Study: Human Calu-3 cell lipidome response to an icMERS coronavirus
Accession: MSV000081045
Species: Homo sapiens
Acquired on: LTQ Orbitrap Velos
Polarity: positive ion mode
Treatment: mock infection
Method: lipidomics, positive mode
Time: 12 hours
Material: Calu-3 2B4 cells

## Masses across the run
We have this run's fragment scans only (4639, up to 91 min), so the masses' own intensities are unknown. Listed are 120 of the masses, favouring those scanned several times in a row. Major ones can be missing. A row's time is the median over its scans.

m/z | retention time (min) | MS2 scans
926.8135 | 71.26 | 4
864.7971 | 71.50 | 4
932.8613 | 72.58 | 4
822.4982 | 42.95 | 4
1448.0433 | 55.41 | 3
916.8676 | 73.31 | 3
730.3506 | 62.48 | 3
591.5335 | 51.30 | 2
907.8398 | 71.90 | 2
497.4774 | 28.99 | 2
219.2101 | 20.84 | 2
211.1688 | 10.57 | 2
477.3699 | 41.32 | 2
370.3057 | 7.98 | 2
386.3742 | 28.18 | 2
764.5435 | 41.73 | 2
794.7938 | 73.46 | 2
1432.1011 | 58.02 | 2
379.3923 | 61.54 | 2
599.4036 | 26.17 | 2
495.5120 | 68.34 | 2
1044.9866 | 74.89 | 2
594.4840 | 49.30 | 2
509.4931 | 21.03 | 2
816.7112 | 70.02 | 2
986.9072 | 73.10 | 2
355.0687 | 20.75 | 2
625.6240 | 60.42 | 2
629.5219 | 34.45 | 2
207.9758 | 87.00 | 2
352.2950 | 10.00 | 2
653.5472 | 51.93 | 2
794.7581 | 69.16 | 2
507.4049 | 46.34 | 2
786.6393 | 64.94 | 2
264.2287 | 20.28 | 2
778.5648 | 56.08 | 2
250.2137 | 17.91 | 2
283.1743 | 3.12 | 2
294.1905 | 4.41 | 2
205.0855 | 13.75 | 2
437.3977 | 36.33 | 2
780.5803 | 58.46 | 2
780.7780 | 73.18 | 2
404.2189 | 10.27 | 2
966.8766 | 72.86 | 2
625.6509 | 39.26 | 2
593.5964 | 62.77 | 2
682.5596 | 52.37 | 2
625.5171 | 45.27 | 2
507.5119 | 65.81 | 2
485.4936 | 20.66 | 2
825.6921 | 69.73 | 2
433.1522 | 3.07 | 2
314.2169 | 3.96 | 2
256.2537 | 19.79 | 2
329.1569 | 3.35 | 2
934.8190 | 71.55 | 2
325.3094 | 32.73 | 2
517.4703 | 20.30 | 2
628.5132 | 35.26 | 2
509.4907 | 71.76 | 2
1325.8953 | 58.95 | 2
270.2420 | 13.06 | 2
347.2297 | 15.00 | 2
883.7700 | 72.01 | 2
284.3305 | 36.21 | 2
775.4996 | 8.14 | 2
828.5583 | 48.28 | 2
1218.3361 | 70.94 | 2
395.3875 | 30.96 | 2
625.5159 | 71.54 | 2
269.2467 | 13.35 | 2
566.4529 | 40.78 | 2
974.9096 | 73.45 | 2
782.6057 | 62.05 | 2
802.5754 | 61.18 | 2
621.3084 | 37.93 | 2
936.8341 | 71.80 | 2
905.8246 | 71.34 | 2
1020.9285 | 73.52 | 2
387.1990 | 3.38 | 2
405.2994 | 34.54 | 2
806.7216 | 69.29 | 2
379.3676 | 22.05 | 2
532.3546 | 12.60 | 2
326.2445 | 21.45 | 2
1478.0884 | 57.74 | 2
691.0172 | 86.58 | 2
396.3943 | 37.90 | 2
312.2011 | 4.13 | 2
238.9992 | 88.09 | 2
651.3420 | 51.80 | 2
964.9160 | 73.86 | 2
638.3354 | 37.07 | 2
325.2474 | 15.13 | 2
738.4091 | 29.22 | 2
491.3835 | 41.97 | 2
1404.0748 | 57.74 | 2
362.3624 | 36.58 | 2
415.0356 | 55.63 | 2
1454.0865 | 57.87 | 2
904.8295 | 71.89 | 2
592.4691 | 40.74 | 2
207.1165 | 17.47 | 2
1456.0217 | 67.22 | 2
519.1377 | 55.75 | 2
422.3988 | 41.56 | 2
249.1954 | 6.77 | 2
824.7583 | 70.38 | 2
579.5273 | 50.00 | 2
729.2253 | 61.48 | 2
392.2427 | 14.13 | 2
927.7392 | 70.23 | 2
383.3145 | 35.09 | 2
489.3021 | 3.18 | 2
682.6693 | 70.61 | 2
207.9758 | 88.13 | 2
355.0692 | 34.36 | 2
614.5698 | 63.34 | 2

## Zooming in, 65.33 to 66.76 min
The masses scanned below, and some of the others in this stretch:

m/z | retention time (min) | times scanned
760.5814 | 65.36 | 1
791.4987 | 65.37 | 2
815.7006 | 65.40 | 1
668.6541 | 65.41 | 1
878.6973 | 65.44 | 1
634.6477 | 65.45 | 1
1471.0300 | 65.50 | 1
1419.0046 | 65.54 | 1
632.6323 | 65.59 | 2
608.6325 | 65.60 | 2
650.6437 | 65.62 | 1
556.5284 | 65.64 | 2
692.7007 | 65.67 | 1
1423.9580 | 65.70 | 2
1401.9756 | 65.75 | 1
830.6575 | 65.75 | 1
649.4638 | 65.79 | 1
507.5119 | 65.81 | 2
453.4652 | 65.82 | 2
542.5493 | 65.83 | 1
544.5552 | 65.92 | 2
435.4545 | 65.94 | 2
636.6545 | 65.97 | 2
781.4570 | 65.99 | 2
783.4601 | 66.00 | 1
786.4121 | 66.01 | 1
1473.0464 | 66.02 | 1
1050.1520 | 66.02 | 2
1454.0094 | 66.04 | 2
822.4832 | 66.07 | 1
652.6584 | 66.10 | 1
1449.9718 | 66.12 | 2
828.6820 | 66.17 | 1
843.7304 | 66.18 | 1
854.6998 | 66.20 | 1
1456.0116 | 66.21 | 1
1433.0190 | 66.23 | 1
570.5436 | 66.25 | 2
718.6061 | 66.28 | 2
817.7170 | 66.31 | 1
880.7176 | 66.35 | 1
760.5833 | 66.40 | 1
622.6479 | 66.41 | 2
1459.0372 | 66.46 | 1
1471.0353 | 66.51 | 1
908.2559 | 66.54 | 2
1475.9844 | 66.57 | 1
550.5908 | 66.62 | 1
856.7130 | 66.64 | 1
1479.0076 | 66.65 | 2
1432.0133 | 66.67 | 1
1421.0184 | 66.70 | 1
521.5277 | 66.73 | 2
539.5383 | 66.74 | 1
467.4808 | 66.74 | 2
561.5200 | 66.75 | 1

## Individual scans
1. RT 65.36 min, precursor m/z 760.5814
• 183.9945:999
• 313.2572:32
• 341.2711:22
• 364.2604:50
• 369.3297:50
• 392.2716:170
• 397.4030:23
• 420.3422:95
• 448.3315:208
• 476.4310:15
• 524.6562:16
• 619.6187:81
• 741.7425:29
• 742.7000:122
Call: Tentatively the lipid PC 34:1 (C42H83NO8P, [M]+). Confidence 0.51.
Peak formulas, by exact mass: 364.2604: C18H39NO4P+

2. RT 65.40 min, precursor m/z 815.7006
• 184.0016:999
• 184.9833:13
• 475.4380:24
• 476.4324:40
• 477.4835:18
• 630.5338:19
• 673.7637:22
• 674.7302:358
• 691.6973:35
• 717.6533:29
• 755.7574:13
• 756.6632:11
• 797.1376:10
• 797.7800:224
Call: Composition C47H96N2O6P+; not identified further. A better scan would help confirm this. Confidence 0.92.
Peak formulas, by exact mass: 184.0016: C3H7NO6P+

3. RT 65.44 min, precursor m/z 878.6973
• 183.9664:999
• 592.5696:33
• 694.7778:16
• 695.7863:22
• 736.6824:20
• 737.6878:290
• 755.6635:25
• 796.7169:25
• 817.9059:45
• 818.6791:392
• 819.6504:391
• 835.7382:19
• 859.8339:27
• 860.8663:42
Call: Best ion formula, uncertain: C52H97NO7P+.

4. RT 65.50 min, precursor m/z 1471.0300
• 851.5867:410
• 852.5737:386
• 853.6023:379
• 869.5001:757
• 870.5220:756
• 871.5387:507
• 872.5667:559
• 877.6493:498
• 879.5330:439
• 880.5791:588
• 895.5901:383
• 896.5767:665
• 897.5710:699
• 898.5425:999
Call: Best ion formula, uncertain: C81H150NO17P2+. A better scan would help confirm this. Some main peaks are unassigned, so the spectrum may be mixed.

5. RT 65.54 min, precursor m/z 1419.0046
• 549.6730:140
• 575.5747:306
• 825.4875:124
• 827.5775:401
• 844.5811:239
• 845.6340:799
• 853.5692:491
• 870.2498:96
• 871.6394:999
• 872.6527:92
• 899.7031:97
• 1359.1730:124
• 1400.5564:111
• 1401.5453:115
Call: Best ion formula, uncertain: C77H146NO17P2+. A better scan would help confirm this. Some main peaks are unassigned, so the spectrum may be mixed.

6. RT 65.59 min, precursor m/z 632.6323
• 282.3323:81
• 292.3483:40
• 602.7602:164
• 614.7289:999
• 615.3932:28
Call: Best ion formula, uncertain: C42H82NO2+. A better scan would help confirm this. Some main peaks are unassigned, so the spectrum may be mixed.

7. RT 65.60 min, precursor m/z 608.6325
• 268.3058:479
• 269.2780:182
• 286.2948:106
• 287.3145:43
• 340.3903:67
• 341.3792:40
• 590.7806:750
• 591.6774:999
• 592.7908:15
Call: Best ion formula, uncertain: C40H82NO2+. Some main peaks are unassigned, so the spectrum may be mixed.

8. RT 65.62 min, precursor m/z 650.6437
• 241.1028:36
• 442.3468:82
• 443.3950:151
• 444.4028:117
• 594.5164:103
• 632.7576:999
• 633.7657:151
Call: Likely inorganic or metal-containing ion. Confidence 0.80.

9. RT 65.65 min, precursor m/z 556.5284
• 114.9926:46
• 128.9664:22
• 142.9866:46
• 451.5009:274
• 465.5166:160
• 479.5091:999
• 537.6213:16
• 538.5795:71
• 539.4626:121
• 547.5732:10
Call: Best ion formula, uncertain: C34H70NO4+. A better scan would help confirm this.

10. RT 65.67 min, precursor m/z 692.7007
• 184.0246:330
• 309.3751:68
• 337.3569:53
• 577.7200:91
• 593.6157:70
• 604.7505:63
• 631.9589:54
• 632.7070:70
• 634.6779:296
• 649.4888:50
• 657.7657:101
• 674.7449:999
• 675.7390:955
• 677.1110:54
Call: Likely inorganic or metal-containing ion. Confidence 0.65.

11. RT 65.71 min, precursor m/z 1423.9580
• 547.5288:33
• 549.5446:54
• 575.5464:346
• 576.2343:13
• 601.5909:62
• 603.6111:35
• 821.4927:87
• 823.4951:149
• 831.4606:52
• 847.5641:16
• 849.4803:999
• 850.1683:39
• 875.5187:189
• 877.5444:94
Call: Best ion formula, uncertain: C77H142NaO17P2+. A better scan would help confirm this. Some main peaks are unassigned, so the spectrum may be mixed.

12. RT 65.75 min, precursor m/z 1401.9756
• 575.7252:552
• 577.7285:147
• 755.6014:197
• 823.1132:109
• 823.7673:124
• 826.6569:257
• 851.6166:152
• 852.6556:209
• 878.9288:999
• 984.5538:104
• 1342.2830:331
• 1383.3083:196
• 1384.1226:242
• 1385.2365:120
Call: Best ion formula, uncertain: C77H143O17P2+. Another ion of the same compound would help confirm this. Some main peaks are unassigned, so the spectrum may be mixed.

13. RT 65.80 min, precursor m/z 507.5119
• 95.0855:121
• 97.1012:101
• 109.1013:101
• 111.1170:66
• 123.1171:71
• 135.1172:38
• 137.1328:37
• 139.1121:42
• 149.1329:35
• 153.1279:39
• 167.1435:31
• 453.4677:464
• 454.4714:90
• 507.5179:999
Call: Formula candidates: C34H67O2+, score 0.89. Assuming C34H67O2+: assigned ions: 453.4677 C30H61O2+, 167.1435 C11H19O+, 153.1279 C10H17O+, 149.1329 C11H17+, 139.1121 C9H15O+, 137.1328 C10H17+, 135.1172 C10H15+, 123.1171 C9H15+, 111.1170 C8H15+, 109.1013 C8H13+, 97.1012 C7H13+, 95.0855 C7H11+. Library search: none.

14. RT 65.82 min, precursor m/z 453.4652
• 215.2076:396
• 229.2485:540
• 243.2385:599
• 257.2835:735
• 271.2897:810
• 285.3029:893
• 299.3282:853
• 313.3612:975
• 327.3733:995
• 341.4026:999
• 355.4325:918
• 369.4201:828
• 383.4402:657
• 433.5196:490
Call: Best ion formula, uncertain: C30H61O2+. Some main peaks are unassigned, so the spectrum may be mixed.

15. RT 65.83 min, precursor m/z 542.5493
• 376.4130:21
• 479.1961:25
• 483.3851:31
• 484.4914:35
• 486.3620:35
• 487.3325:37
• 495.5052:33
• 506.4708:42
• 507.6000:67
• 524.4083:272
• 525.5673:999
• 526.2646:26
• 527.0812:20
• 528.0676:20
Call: Best ion formula, uncertain: C34H72NO3+. A better scan would help confirm this. Some main peaks are unassigned, so the spectrum may be mixed.

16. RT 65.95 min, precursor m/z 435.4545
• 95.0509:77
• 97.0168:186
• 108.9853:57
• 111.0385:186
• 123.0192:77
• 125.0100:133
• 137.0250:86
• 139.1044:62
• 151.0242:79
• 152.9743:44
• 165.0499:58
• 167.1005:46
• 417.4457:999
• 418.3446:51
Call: Best ion formula, uncertain: C30H59O+. Confidence 0.55.
Peak formulas, by exact mass: 417.4457: C30H57+
Ranked candidates for C30H58O [M+H]+: triaconta-21,24-dien-11-ol, CCCCCC=CCC=CCCCCCCCCCC(O)CCCCCCCCCC: 14% | triaconta-21,24-dien-13-ol, CCCCCC=CCC=CCCCCCCCC(O)CCCCCCCCCCCC: 9% | something else: 77%

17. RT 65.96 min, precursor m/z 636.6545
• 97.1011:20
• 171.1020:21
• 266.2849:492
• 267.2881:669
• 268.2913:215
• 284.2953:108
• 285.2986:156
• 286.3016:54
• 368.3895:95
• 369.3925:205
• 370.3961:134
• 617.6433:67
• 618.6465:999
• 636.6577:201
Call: Best ion formula, uncertain: C42H84NO2+. What was isolated is the M+2 isotope of that ion.

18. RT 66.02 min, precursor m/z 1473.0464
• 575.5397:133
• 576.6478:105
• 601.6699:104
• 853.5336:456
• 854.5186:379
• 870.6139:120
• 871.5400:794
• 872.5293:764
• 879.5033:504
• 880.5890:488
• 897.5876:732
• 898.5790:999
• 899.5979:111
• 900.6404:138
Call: Best ion formula, uncertain: C81H152NO17P2+. A better scan would help confirm this. Some main peaks are unassigned, so the spectrum may be mixed.

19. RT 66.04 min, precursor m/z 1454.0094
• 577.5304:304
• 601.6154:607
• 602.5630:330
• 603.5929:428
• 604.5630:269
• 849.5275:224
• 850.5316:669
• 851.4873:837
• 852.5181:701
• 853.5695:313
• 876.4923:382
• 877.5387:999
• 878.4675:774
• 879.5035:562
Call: Best ion formula, uncertain: C81H147O17P2+. Another ion of the same compound would help confirm this. Some main peaks are unassigned, so the spectrum may be mixed.

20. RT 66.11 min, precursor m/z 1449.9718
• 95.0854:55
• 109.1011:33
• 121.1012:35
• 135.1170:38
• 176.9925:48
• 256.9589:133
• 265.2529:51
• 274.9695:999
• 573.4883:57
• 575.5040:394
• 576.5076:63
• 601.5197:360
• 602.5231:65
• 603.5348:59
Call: Best ion formula, uncertain: C79H144NaO17P2+. Confidence 0.64.
Peak formulas, by exact mass: 95.0854: C7H11+ | 176.9925: C3H7NaO5P+ | 256.9589: C3H8NaO8P2+ | 265.2529: C18H33O+ | 274.9695: C3H10NaO9P2+

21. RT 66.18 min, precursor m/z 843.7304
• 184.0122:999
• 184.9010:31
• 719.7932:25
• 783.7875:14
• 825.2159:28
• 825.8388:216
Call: Best ion formula, uncertain: C49H100N2O6P+. A better scan would help confirm this.

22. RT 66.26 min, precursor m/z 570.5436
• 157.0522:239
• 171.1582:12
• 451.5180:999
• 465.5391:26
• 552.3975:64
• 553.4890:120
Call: Composition C35H72NO4+; not identified further. A better scan would help confirm this. Some main peaks are unassigned, so the spectrum may be mixed.

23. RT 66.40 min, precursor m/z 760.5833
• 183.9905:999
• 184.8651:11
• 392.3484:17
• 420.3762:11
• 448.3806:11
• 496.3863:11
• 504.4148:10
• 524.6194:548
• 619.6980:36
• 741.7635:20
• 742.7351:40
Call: Best ion formula, uncertain: C42H83NO8P+. A better scan would help confirm this.

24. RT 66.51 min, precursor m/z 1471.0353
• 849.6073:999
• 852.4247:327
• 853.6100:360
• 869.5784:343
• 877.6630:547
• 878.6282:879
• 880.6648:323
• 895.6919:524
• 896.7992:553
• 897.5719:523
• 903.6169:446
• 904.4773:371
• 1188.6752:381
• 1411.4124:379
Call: Best ion formula, uncertain: C81H150NO17P2+. A better scan would help confirm this.

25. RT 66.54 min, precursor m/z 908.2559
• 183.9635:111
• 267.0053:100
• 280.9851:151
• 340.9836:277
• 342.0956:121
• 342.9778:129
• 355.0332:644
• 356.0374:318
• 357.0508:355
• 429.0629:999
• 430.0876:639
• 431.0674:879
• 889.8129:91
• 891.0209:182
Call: Likely siloxane background ion. A better scan would help confirm this. Confidence 0.93.

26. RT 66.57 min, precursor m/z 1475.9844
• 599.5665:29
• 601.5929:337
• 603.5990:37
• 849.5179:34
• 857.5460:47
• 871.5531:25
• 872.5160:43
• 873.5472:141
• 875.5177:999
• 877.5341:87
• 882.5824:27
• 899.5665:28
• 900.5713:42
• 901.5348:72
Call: Best ion formula, uncertain: C81H146NaO17P2+. A better scan would help confirm this. Some main peaks are unassigned, so the spectrum may be mixed.

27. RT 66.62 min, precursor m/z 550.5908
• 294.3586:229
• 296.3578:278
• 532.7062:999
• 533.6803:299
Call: Best ion formula, uncertain: C37H76NO+. A better scan would help confirm this.

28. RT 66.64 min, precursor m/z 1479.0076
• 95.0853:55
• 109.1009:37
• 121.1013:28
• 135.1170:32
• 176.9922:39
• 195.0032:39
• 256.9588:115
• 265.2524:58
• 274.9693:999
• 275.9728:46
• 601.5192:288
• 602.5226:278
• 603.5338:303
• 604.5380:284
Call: Best ion formula, uncertain: C81H148NaO17P2+. What was isolated is the M+1 isotope of that ion.

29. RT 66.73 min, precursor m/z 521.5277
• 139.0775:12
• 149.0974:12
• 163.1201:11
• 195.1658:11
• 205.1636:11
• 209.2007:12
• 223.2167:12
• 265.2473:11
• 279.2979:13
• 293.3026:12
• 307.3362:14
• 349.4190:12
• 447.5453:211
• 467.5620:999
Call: Likely inorganic or metal-containing ion. A better scan would help confirm this. Confidence 0.78.

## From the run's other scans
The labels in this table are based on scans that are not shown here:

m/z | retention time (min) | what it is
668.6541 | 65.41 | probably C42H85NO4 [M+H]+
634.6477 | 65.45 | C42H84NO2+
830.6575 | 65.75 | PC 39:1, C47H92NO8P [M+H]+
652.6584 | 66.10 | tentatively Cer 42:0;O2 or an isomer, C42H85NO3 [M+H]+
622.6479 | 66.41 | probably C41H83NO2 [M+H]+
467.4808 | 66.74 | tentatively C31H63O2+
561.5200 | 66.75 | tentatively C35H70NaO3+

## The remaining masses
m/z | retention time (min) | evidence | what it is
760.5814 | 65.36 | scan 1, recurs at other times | tentatively PC 34:1, C42H83NO8P [M]+ (perhaps background, or a peak's tail)
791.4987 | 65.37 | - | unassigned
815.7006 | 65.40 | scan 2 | probably C47H96N2O6P+
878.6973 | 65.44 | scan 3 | tentatively C52H97NO7P+
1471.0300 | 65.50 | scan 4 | tentatively C81H150NO17P2+ (the spectrum may be mixed)
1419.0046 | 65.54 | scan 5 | tentatively C77H146NO17P2+ (the spectrum may be mixed)
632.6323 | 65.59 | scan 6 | tentatively C42H82NO2+ (the spectrum may be mixed)
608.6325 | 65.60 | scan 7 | tentatively C40H82NO2+ (the spectrum may be mixed)
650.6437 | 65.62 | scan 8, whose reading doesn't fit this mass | unassigned
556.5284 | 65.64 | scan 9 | tentatively C34H70NO4+
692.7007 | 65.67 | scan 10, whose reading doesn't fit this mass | unassigned
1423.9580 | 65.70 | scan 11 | tentatively C77H142NaO17P2+ (the spectrum may be mixed)
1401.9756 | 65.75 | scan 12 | tentatively C77H143O17P2+ (the spectrum may be mixed)
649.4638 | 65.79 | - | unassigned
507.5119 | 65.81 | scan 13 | unassigned
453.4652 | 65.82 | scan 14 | tentatively C30H61O2+ (the spectrum may be mixed)
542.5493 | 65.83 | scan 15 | tentatively C34H72NO3+ (the spectrum may be mixed)
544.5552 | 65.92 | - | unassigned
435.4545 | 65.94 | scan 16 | tentatively C30H59O+
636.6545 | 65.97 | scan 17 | perhaps an isotope peak of C42H84NO2+
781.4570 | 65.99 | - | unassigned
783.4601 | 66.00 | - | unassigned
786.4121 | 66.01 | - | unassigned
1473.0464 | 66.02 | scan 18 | tentatively C81H152NO17P2+ (the spectrum may be mixed)
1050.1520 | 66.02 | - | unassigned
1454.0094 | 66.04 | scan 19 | tentatively C81H147O17P2+ (the spectrum may be mixed)
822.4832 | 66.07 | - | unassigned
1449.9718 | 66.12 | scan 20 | tentatively C79H144NaO17P2+
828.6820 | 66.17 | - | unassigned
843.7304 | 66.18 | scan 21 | tentatively C49H100N2O6P+
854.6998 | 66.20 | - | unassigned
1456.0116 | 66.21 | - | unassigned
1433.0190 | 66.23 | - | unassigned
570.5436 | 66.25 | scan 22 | probably C35H72NO4+ (the spectrum may be mixed)
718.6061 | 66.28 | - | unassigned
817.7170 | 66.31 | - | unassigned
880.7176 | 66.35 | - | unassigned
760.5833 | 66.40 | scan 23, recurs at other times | tentatively C42H83NO8P+ (perhaps background, or a peak's tail)
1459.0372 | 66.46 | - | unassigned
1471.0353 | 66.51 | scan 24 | tentatively C81H150NO17P2+
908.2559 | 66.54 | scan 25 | probably a siloxane background ion
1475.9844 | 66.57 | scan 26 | tentatively C81H146NaO17P2+ (the spectrum may be mixed)
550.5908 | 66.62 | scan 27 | tentatively C37H76NO+
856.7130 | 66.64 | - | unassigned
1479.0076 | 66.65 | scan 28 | perhaps an isotope peak of C81H148NaO17P2+
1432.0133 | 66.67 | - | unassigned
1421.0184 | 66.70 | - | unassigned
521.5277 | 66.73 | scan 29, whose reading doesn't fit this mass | unassigned
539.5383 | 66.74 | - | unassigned